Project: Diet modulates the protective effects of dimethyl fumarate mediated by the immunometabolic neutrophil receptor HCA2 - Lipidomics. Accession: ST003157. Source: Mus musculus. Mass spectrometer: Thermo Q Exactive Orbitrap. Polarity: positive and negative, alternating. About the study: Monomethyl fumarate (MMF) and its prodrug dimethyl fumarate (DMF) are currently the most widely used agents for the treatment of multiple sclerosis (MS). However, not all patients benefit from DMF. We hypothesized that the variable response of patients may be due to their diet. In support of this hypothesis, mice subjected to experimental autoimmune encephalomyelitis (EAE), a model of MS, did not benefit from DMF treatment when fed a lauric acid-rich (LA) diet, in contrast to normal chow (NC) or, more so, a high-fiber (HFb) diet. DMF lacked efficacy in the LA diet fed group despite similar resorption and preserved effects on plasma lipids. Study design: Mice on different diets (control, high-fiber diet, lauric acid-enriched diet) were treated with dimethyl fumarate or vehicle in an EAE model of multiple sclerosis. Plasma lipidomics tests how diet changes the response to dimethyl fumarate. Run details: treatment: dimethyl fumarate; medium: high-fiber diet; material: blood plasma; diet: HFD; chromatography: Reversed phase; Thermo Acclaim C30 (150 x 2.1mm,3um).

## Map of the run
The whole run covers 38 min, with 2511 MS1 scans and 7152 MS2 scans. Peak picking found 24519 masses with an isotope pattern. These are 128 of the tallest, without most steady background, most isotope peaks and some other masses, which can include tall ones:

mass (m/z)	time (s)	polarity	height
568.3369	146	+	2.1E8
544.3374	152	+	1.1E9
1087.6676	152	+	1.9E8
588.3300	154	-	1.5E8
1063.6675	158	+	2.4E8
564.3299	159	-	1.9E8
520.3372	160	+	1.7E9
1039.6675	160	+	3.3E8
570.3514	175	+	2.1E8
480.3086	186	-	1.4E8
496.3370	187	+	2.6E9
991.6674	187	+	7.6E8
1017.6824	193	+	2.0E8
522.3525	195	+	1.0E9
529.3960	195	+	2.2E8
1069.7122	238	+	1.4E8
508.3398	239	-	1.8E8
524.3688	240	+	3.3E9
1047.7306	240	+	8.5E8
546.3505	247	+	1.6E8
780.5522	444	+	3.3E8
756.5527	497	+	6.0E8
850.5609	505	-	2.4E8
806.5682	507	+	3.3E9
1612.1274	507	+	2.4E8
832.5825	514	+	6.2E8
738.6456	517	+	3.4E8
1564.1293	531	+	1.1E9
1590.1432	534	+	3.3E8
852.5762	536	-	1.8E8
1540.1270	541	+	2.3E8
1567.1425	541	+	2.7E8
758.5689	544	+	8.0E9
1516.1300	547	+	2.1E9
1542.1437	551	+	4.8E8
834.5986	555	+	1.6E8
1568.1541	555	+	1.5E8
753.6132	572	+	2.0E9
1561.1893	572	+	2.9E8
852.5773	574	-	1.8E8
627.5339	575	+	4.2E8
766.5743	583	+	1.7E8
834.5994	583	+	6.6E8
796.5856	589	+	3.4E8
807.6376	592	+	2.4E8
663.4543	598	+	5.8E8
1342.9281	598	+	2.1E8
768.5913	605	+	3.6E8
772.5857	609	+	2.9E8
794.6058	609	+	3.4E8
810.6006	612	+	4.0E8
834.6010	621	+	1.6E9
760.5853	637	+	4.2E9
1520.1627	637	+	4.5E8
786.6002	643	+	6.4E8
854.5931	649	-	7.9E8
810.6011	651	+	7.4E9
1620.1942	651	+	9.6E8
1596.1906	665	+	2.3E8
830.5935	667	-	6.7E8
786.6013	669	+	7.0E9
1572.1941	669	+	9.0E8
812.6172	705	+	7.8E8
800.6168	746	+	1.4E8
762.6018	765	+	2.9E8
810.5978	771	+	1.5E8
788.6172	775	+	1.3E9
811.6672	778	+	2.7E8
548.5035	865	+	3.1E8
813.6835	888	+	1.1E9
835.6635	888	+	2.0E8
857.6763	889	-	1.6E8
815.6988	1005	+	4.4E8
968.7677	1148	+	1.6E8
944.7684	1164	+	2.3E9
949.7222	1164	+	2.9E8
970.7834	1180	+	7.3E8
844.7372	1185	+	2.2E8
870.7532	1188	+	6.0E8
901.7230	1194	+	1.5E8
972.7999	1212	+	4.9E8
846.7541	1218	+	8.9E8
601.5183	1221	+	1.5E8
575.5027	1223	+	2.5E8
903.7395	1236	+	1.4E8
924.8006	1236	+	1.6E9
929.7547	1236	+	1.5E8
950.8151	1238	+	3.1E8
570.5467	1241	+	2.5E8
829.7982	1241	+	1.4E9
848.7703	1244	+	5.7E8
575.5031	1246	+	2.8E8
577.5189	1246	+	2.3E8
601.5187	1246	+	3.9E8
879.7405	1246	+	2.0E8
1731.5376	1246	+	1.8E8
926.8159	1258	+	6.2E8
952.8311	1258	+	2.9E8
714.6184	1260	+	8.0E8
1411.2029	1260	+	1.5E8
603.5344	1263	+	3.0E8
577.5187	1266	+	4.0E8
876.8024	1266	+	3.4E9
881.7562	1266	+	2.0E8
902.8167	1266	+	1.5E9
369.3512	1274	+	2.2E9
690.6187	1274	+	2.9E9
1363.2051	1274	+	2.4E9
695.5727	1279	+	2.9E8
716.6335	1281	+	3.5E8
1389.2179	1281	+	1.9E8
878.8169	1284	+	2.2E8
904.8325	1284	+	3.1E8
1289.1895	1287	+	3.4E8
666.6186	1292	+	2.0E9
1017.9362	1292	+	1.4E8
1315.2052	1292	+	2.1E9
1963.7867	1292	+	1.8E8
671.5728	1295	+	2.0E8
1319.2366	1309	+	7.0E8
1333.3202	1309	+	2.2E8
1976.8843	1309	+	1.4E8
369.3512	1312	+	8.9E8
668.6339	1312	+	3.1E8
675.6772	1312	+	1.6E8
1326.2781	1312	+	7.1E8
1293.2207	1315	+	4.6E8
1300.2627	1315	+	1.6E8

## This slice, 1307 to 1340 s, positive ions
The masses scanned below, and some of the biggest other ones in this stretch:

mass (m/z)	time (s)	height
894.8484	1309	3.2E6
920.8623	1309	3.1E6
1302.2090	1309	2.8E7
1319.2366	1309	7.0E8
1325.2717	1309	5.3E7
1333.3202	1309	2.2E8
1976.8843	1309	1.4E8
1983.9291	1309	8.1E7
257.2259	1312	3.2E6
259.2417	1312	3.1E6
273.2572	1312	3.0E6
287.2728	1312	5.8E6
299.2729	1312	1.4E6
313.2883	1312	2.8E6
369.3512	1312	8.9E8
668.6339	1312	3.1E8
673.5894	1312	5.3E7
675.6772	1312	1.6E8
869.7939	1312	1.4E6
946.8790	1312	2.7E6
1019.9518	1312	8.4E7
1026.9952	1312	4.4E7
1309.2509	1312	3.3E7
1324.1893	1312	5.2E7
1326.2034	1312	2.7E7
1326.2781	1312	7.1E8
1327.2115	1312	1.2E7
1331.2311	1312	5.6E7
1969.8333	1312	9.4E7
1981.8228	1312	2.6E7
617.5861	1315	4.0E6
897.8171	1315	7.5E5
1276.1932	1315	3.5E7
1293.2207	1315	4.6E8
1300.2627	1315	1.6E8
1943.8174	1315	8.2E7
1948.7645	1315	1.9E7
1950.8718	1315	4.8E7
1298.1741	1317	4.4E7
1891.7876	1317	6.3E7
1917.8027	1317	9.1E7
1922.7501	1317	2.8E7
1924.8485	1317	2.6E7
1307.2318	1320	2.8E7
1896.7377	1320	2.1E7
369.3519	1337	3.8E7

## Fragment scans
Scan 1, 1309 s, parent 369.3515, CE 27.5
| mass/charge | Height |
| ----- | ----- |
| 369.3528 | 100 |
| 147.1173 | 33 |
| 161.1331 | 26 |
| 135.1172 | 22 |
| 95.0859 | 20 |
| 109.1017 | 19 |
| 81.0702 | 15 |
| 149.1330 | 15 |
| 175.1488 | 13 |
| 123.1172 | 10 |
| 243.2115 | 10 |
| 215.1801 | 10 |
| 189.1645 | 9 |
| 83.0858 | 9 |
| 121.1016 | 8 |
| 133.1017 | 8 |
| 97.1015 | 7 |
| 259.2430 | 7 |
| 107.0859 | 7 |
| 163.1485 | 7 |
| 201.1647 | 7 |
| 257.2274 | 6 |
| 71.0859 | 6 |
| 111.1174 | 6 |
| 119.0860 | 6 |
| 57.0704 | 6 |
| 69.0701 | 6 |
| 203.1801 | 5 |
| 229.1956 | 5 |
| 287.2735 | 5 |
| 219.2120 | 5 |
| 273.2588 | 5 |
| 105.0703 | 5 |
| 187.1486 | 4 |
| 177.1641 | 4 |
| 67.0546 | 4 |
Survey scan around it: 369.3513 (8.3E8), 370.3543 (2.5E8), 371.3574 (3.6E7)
The ion is C27H45+. (p = 1.00).
Peak formulas, by exact mass: m/z 57.0704 C4H9+; m/z 67.0546 C5H7+; m/z 69.0701 C5H9+; m/z 71.0859 C5H11+; m/z 81.0702 C6H9+; m/z 83.0858 C6H11+; m/z 95.0859 C7H11+; m/z 97.1015 C7H13+; m/z 105.0703 C8H9+; m/z 107.0859 C8H11+; m/z 109.1017 C8H13+; m/z 111.1174 C8H15+; m/z 119.0860 C9H11+; m/z 121.1016 C9H13+; m/z 123.1172 C9H15+; m/z 133.1017 C10H13+; m/z 135.1172 C10H15+; m/z 147.1173 C11H15+; m/z 149.1330 C11H17+; m/z 161.1331 C12H17+; m/z 163.1485 C12H19+; m/z 175.1488 C13H19+; m/z 177.1641 C13H21+; m/z 187.1486 C14H19+; m/z 189.1645 C14H21+; m/z 201.1647 C15H21+; m/z 203.1801 C15H23+; m/z 215.1801 C16H23+; m/z 219.2120 C16H27+; m/z 229.1956 C17H25+; m/z 243.2115 C18H27+; m/z 257.2274 C19H29+; m/z 259.2430 C19H31+; m/z 273.2588 C20H33+; m/z 287.2735 C21H35+; m/z 369.3528 precursor

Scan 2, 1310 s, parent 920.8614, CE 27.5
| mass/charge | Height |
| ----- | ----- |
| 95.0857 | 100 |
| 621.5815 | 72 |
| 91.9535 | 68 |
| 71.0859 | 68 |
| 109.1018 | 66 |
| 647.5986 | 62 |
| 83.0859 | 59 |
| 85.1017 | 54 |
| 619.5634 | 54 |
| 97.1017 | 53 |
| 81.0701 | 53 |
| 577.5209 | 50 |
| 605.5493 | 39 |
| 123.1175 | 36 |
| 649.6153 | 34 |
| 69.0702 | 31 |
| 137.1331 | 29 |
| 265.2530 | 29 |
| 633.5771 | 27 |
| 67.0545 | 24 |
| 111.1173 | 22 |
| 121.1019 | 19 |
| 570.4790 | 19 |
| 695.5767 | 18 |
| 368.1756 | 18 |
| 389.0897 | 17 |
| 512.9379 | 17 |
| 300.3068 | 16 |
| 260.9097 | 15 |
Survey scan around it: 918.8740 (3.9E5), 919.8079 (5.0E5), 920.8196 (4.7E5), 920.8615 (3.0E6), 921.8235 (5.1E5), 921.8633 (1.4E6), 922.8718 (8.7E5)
triacylglycerol; TG 55:1; C58H110O6; [M+NH4]+. Sum composition; the individual chains are not resolved.
Peak formulas, by exact mass: m/z 67.0545 C5H7+; m/z 69.0702 C5H9+; m/z 71.0859 C5H11+; m/z 81.0701 C6H9+; m/z 83.0859 C6H11+; m/z 85.1017 C6H13+; m/z 95.0857 C7H11+; m/z 97.1017 C7H13+; m/z 109.1018 C8H13+; m/z 111.1173 C8H15+; m/z 121.1019 C9H13+; m/z 123.1175 C9H15+; m/z 137.1331 C10H17+; m/z 265.2530 C18H33O+; m/z 570.4790 C33H64NO6+; m/z 577.5209 C37H69O4+; m/z 605.5493 C39H73O4+; m/z 619.5634 C40H75O4+; m/z 621.5815 C40H77O4+; m/z 647.5986 C42H79O4+; m/z 649.6153 C42H81O4+

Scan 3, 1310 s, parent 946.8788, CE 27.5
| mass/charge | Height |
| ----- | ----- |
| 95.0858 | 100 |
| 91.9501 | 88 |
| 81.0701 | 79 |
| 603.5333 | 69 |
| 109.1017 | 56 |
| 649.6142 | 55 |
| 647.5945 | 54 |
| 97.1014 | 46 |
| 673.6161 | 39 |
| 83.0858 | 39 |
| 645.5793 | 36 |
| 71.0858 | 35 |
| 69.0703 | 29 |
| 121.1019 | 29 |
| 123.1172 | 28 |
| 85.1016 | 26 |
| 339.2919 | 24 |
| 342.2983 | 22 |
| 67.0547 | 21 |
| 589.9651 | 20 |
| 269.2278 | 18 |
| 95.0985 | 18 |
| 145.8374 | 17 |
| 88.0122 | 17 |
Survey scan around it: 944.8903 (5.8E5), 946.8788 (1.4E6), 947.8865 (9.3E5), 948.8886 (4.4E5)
[M+NH4]+ of TG 57:2, C60H112O6 (rule-based lipid annotation).
Peak formulas, by exact mass: m/z 67.0547 C5H7+; m/z 69.0703 C5H9+; m/z 71.0858 C5H11+; m/z 81.0701 C6H9+; m/z 83.0858 C6H11+; m/z 85.1016 C6H13+; m/z 95.0858 C7H11+; m/z 97.1014 C7H13+; m/z 109.1017 C8H13+; m/z 121.1019 C9H13+; m/z 123.1172 C9H15+; m/z 269.2278 C20H29+; m/z 339.2919 C21H39O3+; m/z 603.5333 C39H71O4+; m/z 645.5793 C42H77O4+; m/z 647.5945 C42H79O4+; m/z 649.6142 C42H81O4+; m/z 673.6161 C44H81O4+

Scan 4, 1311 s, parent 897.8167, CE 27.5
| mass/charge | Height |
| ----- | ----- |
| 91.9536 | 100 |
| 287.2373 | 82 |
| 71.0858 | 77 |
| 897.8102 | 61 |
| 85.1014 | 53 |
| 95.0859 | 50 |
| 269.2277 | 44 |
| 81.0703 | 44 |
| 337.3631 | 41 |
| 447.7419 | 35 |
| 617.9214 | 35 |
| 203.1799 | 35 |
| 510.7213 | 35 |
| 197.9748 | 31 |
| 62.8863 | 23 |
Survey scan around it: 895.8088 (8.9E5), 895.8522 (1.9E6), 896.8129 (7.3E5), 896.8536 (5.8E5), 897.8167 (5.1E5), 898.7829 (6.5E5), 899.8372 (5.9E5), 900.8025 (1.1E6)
Fragments with one fitting formula: 95.0859 C7H11+, 85.1014 C6H13+, 81.0703 C6H9+, 71.0858 C5H11+. Formula: undetermined. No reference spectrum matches.

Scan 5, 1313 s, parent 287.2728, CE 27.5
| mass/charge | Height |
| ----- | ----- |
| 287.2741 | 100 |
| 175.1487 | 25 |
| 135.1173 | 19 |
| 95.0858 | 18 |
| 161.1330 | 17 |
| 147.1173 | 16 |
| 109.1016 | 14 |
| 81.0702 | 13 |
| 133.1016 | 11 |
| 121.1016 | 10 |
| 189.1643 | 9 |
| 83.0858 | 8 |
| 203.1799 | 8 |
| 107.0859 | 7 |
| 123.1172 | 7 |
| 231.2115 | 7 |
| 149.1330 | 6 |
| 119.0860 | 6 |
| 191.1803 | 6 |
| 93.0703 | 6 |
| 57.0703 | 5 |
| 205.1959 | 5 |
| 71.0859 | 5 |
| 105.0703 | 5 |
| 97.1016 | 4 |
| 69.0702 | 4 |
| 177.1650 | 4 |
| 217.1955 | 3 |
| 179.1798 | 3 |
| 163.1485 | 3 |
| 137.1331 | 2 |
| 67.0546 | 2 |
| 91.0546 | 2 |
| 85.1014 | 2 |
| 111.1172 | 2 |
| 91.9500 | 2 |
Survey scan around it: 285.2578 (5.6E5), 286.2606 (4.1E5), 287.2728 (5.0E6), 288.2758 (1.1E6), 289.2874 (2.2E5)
Appears at about the same time as scan 1, whose fragments include this mass, so it may be a piece broken off in the ion source. Without that clue: The ion is C21H35+. (p = 0.99).
Peak formulas, by exact mass: m/z 57.0703 C4H9+; m/z 67.0546 C5H7+; m/z 69.0702 C5H9+; m/z 71.0859 C5H11+; m/z 81.0702 C6H9+; m/z 83.0858 C6H11+; m/z 85.1014 C6H13+; m/z 91.0546 C7H7+; m/z 93.0703 C7H9+; m/z 95.0858 C7H11+; m/z 97.1016 C7H13+; m/z 105.0703 C8H9+; m/z 107.0859 C8H11+; m/z 109.1016 C8H13+; m/z 111.1172 C8H15+; m/z 119.0860 C9H11+; m/z 121.1016 C9H13+; m/z 123.1172 C9H15+; m/z 133.1016 C10H13+; m/z 135.1173 C10H15+; m/z 137.1331 C10H17+; m/z 147.1173 C11H15+; m/z 149.1330 C11H17+; m/z 161.1330 C12H17+; m/z 163.1485 C12H19+; m/z 175.1487 C13H19+; m/z 177.1650 C13H21+; m/z 179.1798 C13H23+; m/z 189.1643 C14H21+; m/z 191.1803 C14H23+; m/z 203.1799 C15H23+; m/z 205.1959 C15H25+; m/z 217.1955 C16H25+; m/z 231.2115 C17H27+; m/z 287.2741 precursor

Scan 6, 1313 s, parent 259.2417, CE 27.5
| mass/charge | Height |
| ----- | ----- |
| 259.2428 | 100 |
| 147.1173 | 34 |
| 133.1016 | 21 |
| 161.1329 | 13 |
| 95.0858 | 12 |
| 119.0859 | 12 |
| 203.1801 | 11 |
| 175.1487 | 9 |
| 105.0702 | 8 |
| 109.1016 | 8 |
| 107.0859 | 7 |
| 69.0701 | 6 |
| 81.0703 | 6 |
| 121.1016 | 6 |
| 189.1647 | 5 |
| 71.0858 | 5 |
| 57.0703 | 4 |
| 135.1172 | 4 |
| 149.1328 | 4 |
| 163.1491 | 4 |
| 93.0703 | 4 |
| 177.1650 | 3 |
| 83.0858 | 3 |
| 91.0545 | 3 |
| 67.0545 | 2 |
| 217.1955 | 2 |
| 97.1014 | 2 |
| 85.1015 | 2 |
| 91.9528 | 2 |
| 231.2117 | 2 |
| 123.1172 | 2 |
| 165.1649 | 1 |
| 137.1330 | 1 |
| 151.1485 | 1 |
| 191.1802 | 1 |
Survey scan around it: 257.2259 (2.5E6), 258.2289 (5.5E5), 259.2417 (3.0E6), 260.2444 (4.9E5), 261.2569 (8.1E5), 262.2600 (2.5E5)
The ion is C19H31+. (p = 0.95).
Peak formulas, by exact mass: m/z 57.0703 C4H9+; m/z 67.0545 C5H7+; m/z 69.0701 C5H9+; m/z 71.0858 C5H11+; m/z 81.0703 C6H9+; m/z 83.0858 C6H11+; m/z 85.1015 C6H13+; m/z 91.0545 C7H7+; m/z 93.0703 C7H9+; m/z 95.0858 C7H11+; m/z 97.1014 C7H13+; m/z 105.0702 C8H9+; m/z 107.0859 C8H11+; m/z 109.1016 C8H13+; m/z 119.0859 C9H11+; m/z 121.1016 C9H13+; m/z 123.1172 C9H15+; m/z 133.1016 C10H13+; m/z 135.1172 C10H15+; m/z 147.1173 C11H15+; m/z 149.1328 C11H17+; m/z 161.1329 C12H17+; m/z 163.1491 C12H19+; m/z 175.1487 C13H19+; m/z 177.1650 C13H21+; m/z 189.1647 C14H21+; m/z 203.1801 C15H23+; m/z 217.1955 C16H25+; m/z 231.2117 C17H27+; m/z 259.2428 precursor

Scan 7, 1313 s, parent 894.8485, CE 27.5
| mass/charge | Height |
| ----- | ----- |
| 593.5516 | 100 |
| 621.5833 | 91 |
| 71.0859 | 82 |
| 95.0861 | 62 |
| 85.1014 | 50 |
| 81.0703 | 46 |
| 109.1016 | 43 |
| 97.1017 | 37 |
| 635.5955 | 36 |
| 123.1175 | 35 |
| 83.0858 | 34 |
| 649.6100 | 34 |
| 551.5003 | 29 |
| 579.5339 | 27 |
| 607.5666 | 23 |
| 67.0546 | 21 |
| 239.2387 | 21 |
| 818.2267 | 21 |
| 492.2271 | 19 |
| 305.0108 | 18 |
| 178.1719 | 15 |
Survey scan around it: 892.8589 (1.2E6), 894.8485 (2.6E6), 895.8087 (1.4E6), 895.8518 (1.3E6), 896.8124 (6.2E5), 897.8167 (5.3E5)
[M+NH4]+ of TG 53:0, C56H108O6 (rule-based lipid annotation).
Peak formulas, by exact mass: m/z 67.0546 C5H7+; m/z 71.0859 C5H11+; m/z 81.0703 C6H9+; m/z 83.0858 C6H11+; m/z 85.1014 C6H13+; m/z 95.0861 C7H11+; m/z 97.1017 C7H13+; m/z 109.1016 C8H13+; m/z 123.1175 C9H15+; m/z 239.2387 C16H31O+; m/z 579.5339 C37H71O4+; m/z 593.5516 C38H73O4+; m/z 607.5666 C39H75O4+; m/z 621.5833 C40H77O4+; m/z 635.5955 C41H79O4+; m/z 649.6100 C42H81O4+

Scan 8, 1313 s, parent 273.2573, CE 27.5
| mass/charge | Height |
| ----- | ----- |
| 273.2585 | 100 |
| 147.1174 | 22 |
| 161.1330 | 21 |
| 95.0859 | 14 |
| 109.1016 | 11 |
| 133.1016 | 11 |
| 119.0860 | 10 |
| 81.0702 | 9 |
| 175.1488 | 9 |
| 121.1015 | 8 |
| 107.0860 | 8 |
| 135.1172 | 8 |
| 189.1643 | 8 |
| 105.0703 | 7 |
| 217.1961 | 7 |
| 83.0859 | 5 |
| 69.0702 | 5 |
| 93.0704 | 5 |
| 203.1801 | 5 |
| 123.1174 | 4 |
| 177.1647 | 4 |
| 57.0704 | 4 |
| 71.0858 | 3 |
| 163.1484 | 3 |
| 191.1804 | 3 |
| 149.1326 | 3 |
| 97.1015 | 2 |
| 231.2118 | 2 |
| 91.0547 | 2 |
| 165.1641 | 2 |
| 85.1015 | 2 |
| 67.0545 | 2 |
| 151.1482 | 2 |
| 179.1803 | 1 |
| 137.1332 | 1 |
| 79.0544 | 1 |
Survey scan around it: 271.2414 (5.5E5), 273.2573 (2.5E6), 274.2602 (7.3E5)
The ion is C20H33+. (p = 1.00).
Peak formulas, by exact mass: m/z 57.0704 C4H9+; m/z 67.0545 C5H7+; m/z 69.0702 C5H9+; m/z 71.0858 C5H11+; m/z 79.0544 C6H7+; m/z 81.0702 C6H9+; m/z 83.0859 C6H11+; m/z 85.1015 C6H13+; m/z 91.0547 C7H7+; m/z 93.0704 C7H9+; m/z 95.0859 C7H11+; m/z 97.1015 C7H13+; m/z 105.0703 C8H9+; m/z 107.0860 C8H11+; m/z 109.1016 C8H13+; m/z 119.0860 C9H11+; m/z 121.1015 C9H13+; m/z 123.1174 C9H15+; m/z 133.1016 C10H13+; m/z 135.1172 C10H15+; m/z 137.1332 C10H17+; m/z 147.1174 C11H15+; m/z 149.1326 C11H17+; m/z 151.1482 C11H19+; m/z 161.1330 C12H17+; m/z 163.1484 C12H19+; m/z 165.1641 C12H21+; m/z 175.1488 C13H19+; m/z 177.1647 C13H21+; m/z 179.1803 C13H23+; m/z 189.1643 C14H21+; m/z 191.1804 C14H23+; m/z 203.1801 C15H23+; m/z 217.1961 C16H25+; m/z 231.2118 C17H27+; m/z 273.2585 precursor

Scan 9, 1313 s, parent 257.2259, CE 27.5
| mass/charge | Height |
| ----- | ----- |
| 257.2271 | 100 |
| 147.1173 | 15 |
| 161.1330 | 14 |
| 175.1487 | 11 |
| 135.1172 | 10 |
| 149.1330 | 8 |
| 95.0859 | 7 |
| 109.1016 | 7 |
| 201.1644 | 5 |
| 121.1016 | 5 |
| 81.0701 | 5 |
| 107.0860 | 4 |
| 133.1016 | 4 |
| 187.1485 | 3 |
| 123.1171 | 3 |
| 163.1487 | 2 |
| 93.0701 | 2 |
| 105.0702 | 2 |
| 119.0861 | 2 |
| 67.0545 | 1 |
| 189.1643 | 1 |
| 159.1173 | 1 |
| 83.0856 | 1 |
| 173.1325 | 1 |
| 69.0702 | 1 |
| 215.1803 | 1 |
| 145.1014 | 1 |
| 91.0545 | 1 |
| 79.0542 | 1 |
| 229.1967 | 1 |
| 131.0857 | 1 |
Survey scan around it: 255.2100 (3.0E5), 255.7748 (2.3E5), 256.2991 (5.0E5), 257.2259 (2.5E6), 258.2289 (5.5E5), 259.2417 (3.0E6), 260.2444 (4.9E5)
The ion is C19H29+. (p = 1.00). Likely class: Steroids and steroid derivatives.
Peak formulas, by exact mass: m/z 67.0545 C5H7+; m/z 69.0702 C5H9+; m/z 79.0542 C6H7+; m/z 81.0701 C6H9+; m/z 83.0856 C6H11+; m/z 91.0545 C7H7+; m/z 93.0701 C7H9+; m/z 95.0859 C7H11+; m/z 105.0702 C8H9+; m/z 107.0860 C8H11+; m/z 109.1016 C8H13+; m/z 119.0861 C9H11+; m/z 121.1016 C9H13+; m/z 123.1171 C9H15+; m/z 133.1016 C10H13+; m/z 135.1172 C10H15+; m/z 145.1014 C11H13+; m/z 147.1173 C11H15+; m/z 149.1330 C11H17+; m/z 159.1173 C12H15+; m/z 161.1330 C12H17+; m/z 163.1487 C12H19+; m/z 173.1325 C13H17+; m/z 175.1487 C13H19+; m/z 187.1485 C14H19+; m/z 189.1643 C14H21+; m/z 201.1644 C15H21+; m/z 215.1803 C16H23+; m/z 229.1967 C17H25+; m/z 257.2271 precursor
Possible structures (probability): Androstane-3,17-diol, CC12CCC3C(CCC4CC(O)CCC43C)C1CCC2O as [M+H-2H2O]+, p=0.17; CC12CCCC1C1CC=C3CC(O)CCC3(C)C1CC2 as [M+H-H2O]+, p=0.09; CC12CCCC=C1CCC1C2CCC2(C)C(O)CCC12 as [M+H-H2O]+, p=0.09; other, p=0.65

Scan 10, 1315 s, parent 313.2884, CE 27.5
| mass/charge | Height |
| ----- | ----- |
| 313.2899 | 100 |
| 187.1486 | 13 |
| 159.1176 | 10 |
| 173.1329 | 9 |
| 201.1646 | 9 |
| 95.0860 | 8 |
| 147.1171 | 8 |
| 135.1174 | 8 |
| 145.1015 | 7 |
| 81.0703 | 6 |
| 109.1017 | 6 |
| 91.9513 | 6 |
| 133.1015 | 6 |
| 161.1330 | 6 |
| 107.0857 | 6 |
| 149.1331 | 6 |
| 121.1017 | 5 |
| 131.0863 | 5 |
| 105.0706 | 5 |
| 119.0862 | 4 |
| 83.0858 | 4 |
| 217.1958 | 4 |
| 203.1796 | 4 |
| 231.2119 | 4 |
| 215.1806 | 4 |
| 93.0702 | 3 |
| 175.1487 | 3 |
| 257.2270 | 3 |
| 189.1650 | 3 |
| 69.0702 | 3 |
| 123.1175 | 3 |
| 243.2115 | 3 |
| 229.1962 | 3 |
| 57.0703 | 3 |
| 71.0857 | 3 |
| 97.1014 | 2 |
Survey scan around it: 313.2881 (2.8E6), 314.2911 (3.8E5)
The ion is C23H37+. (p = 0.90).
Peak formulas, by exact mass: m/z 57.0703 C4H9+; m/z 69.0702 C5H9+; m/z 71.0857 C5H11+; m/z 81.0703 C6H9+; m/z 83.0858 C6H11+; m/z 93.0702 C7H9+; m/z 95.0860 C7H11+; m/z 97.1014 C7H13+; m/z 105.0706 C8H9+; m/z 107.0857 C8H11+; m/z 109.1017 C8H13+; m/z 119.0862 C9H11+; m/z 121.1017 C9H13+; m/z 123.1175 C9H15+; m/z 131.0863 C10H11+; m/z 133.1015 C10H13+; m/z 135.1174 C10H15+; m/z 145.1015 C11H13+; m/z 147.1171 C11H15+; m/z 149.1331 C11H17+; m/z 159.1176 C12H15+; m/z 161.1330 C12H17+; m/z 173.1329 C13H17+; m/z 175.1487 C13H19+; m/z 187.1486 C14H19+; m/z 189.1650 C14H21+; m/z 201.1646 C15H21+; m/z 203.1796 C15H23+; m/z 215.1806 C16H23+; m/z 217.1958 C16H25+; m/z 229.1962 C17H25+; m/z 231.2119 C17H27+; m/z 243.2115 C18H27+; m/z 257.2270 C19H29+; m/z 313.2899 precursor

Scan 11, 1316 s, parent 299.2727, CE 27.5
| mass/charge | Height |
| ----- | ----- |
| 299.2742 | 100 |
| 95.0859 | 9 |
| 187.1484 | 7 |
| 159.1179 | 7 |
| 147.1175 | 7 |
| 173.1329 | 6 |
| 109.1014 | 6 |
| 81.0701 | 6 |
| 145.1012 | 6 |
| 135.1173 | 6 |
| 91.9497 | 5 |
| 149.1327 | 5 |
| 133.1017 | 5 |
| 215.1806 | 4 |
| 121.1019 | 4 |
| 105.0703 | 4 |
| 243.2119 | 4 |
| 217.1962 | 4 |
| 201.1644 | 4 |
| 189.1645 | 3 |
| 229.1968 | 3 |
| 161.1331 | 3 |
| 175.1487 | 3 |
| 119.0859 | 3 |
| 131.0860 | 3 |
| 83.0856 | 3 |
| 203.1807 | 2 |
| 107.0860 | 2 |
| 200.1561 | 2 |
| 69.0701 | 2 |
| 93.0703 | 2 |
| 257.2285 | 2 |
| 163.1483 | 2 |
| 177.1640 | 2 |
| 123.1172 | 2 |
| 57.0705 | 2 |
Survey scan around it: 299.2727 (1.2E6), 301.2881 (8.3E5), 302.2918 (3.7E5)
The ion is C22H35+. (p = 0.98).
Peak formulas, by exact mass: m/z 57.0705 C4H9+; m/z 69.0701 C5H9+; m/z 81.0701 C6H9+; m/z 83.0856 C6H11+; m/z 93.0703 C7H9+; m/z 95.0859 C7H11+; m/z 105.0703 C8H9+; m/z 107.0860 C8H11+; m/z 109.1014 C8H13+; m/z 119.0859 C9H11+; m/z 121.1019 C9H13+; m/z 123.1172 C9H15+; m/z 131.0860 C10H11+; m/z 133.1017 C10H13+; m/z 135.1173 C10H15+; m/z 145.1012 C11H13+; m/z 147.1175 C11H15+; m/z 149.1327 C11H17+; m/z 159.1179 C12H15+; m/z 161.1331 C12H17+; m/z 163.1483 C12H19+; m/z 173.1329 C13H17+; m/z 175.1487 C13H19+; m/z 177.1640 C13H21+; m/z 187.1484 C14H19+; m/z 189.1645 C14H21+; m/z 201.1644 C15H21+; m/z 203.1807 C15H23+; m/z 215.1806 C16H23+; m/z 217.1962 C16H25+; m/z 229.1968 C17H25+; m/z 243.2119 C18H27+; m/z 257.2285 C19H29+; m/z 299.2742 precursor

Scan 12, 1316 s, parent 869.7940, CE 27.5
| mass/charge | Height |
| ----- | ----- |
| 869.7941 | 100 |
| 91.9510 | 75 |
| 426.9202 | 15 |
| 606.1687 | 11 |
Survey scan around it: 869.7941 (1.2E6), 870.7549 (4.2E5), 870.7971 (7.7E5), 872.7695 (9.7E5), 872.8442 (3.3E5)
Ion formula probably C55H106NaO5+. Another ion of the same compound would help confirm this. Some main peaks are unassigned, so the spectrum may be mixed.

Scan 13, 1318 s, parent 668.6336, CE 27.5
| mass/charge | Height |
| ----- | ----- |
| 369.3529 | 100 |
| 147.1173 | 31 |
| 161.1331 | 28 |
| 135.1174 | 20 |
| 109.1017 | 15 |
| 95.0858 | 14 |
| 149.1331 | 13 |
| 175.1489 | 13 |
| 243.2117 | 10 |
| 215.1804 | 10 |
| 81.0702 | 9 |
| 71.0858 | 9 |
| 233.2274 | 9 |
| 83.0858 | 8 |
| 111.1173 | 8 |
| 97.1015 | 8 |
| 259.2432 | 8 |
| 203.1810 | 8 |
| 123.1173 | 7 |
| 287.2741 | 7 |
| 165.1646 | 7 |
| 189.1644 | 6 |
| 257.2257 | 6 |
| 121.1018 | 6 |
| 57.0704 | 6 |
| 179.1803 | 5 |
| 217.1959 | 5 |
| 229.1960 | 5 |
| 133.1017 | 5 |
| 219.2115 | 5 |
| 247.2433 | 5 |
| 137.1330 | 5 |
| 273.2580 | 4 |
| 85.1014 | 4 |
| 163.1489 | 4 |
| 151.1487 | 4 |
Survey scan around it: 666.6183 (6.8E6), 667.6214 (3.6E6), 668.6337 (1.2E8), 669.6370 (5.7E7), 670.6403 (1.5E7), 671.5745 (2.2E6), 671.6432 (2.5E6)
Level 3: CE 18:1 | C45H78O2 | [M+NH4]+. Double-bond position and branching are not determined.
Peak formulas, by exact mass: m/z 57.0704 C4H9+; m/z 71.0858 C5H11+; m/z 81.0702 C6H9+; m/z 83.0858 C6H11+; m/z 85.1014 C6H13+; m/z 95.0858 C7H11+; m/z 97.1015 C7H13+; m/z 109.1017 C8H13+; m/z 111.1173 C8H15+; m/z 121.1018 C9H13+; m/z 123.1173 C9H15+; m/z 133.1017 C10H13+; m/z 135.1174 C10H15+; m/z 137.1330 C10H17+; m/z 147.1173 C11H15+; m/z 149.1331 C11H17+; m/z 161.1331 C12H17+; m/z 163.1489 C12H19+; m/z 165.1646 C12H21+; m/z 175.1489 C13H19+; m/z 179.1803 C13H23+; m/z 189.1644 C14H21+; m/z 203.1810 C15H23+; m/z 215.1804 C16H23+; m/z 217.1959 C16H25+; m/z 219.2115 C16H27+; m/z 229.1960 C17H25+; m/z 233.2274 C17H29+; m/z 243.2117 C18H27+; m/z 247.2433 C18H31+; m/z 257.2257 C19H29+; m/z 259.2432 C19H31+; m/z 273.2580 C20H33+; m/z 287.2741 C21H35+; m/z 369.3529 C27H45+

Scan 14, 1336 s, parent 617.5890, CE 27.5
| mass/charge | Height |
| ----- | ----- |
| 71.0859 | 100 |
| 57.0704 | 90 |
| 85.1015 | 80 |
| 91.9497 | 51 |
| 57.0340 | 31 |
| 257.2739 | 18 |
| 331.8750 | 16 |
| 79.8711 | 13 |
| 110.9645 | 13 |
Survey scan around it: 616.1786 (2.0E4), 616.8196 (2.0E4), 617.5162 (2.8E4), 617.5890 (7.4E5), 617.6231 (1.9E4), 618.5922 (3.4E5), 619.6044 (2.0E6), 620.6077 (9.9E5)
Fragments with one fitting formula: 85.1015 C6H13+, 71.0859 C5H11+, 57.0704 C4H9+, 57.0340 C3H5O+. Ranked ion formulas (unconfirmed): C41H77O3+, score 0.28. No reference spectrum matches.

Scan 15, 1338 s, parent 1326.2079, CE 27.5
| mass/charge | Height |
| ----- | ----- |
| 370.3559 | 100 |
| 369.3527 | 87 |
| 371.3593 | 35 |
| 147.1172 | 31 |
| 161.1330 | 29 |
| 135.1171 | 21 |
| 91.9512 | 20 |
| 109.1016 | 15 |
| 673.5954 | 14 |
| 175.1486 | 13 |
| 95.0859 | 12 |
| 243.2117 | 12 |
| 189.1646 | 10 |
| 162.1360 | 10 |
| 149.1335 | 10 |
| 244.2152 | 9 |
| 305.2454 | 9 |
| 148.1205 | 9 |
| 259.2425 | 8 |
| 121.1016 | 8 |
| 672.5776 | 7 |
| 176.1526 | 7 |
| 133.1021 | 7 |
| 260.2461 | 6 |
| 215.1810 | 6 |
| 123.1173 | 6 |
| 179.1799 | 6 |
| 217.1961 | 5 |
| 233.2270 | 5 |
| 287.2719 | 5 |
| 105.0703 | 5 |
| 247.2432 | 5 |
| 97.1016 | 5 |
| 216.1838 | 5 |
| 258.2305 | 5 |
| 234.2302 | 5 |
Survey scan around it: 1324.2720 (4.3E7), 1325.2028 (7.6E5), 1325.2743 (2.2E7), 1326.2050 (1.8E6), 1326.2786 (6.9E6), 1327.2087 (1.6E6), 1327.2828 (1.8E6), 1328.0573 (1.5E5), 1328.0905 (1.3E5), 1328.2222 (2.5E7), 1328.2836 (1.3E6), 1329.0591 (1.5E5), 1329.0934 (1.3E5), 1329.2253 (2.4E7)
Fragments with one fitting formula: 161.1330 C12H17+, 149.1335 C11H17+, 147.1172 C11H15+, 135.1171 C10H15+, 133.1021 C10H13+, 123.1173 C9H15+, 121.1016 C9H13+, 109.1016 C8H13+, 95.0859 C7H11+. Formula: undetermined. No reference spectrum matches. The spectrum may be mixed.

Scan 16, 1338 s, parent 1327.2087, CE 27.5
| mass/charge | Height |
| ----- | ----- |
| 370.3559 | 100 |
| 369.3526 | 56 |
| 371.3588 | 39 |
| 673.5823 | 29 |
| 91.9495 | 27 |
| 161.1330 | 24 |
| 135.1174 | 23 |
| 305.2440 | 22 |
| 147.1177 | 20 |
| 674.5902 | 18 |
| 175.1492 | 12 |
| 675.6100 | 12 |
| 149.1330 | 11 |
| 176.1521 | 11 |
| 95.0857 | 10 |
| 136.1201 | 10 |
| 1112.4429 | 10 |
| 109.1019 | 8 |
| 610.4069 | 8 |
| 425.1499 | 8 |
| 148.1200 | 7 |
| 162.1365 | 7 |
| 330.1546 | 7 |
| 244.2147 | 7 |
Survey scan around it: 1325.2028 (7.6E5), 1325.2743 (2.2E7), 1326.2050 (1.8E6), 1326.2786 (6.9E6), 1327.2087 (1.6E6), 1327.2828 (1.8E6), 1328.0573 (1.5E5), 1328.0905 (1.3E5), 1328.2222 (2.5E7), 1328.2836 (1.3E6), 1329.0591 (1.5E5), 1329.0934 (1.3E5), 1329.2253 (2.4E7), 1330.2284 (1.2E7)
Fragments with one fitting formula: 161.1330 C12H17+, 149.1330 C11H17+, 147.1177 C11H15+, 135.1174 C10H15+, 109.1019 C8H13+, 95.0857 C7H11+. Formula: undetermined. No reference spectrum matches. The spectrum may be mixed.

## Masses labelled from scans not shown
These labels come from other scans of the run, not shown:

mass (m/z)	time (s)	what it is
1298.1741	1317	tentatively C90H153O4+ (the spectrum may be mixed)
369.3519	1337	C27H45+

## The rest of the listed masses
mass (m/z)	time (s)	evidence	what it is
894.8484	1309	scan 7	TG 53:0, C56H108O6 [M+NH4]+
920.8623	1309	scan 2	TG 55:1, C58H110O6 [M+NH4]+
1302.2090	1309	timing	probably [2M+H]+ of the molecule that gives 668.6339 (CE 18:1)
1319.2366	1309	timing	probably [2M+NH4]+ of the molecule that gives 668.6339 (CE 18:1)
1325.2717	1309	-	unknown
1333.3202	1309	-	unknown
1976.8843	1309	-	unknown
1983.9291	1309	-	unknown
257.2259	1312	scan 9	C19H29+
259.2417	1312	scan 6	C19H31+
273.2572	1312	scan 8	C20H33+
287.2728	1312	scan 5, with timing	C21H35+, probably an in-source fragment of the molecule that gives 369.3512 (C27H45+)
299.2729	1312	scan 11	C22H35+
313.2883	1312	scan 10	C23H37+
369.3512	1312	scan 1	C27H45+
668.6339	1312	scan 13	CE 18:1, C45H78O2 [M+NH4]+
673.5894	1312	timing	probably [M+Na]+ of the molecule that gives 668.6339 (CE 18:1)
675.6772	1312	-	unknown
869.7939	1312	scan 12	tentatively C55H106NaO5+ (the spectrum may be mixed)
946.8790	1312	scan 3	TG 57:2, C60H112O6 [M+NH4]+
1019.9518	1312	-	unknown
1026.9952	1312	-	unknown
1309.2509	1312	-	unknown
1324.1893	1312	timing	probably [2M+Na]+ of the molecule that gives 668.6339 (CE 18:1)
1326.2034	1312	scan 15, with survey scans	probably an isotope peak of 1324.1893
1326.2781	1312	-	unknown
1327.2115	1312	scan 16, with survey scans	probably an isotope peak of 1324.1893
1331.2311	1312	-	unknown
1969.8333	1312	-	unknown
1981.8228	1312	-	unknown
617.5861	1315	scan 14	unknown
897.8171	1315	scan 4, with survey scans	probably an isotope peak of 895.8085
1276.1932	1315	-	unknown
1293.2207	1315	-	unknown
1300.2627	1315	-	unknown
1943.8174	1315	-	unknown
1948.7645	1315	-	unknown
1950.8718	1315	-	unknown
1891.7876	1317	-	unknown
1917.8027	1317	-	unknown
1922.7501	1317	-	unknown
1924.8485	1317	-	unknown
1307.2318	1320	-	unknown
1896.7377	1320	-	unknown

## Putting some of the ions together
- At 1312 s, 5 masses probably come from one molecule, CE 18:1 (C45H78O2): 668.6339 [M+NH4]+, 673.5894 [M+Na]+, 1302.2090 [2M+H]+, 1324.1893 [2M+Na]+ and 1319.2366 [2M+NH4]+.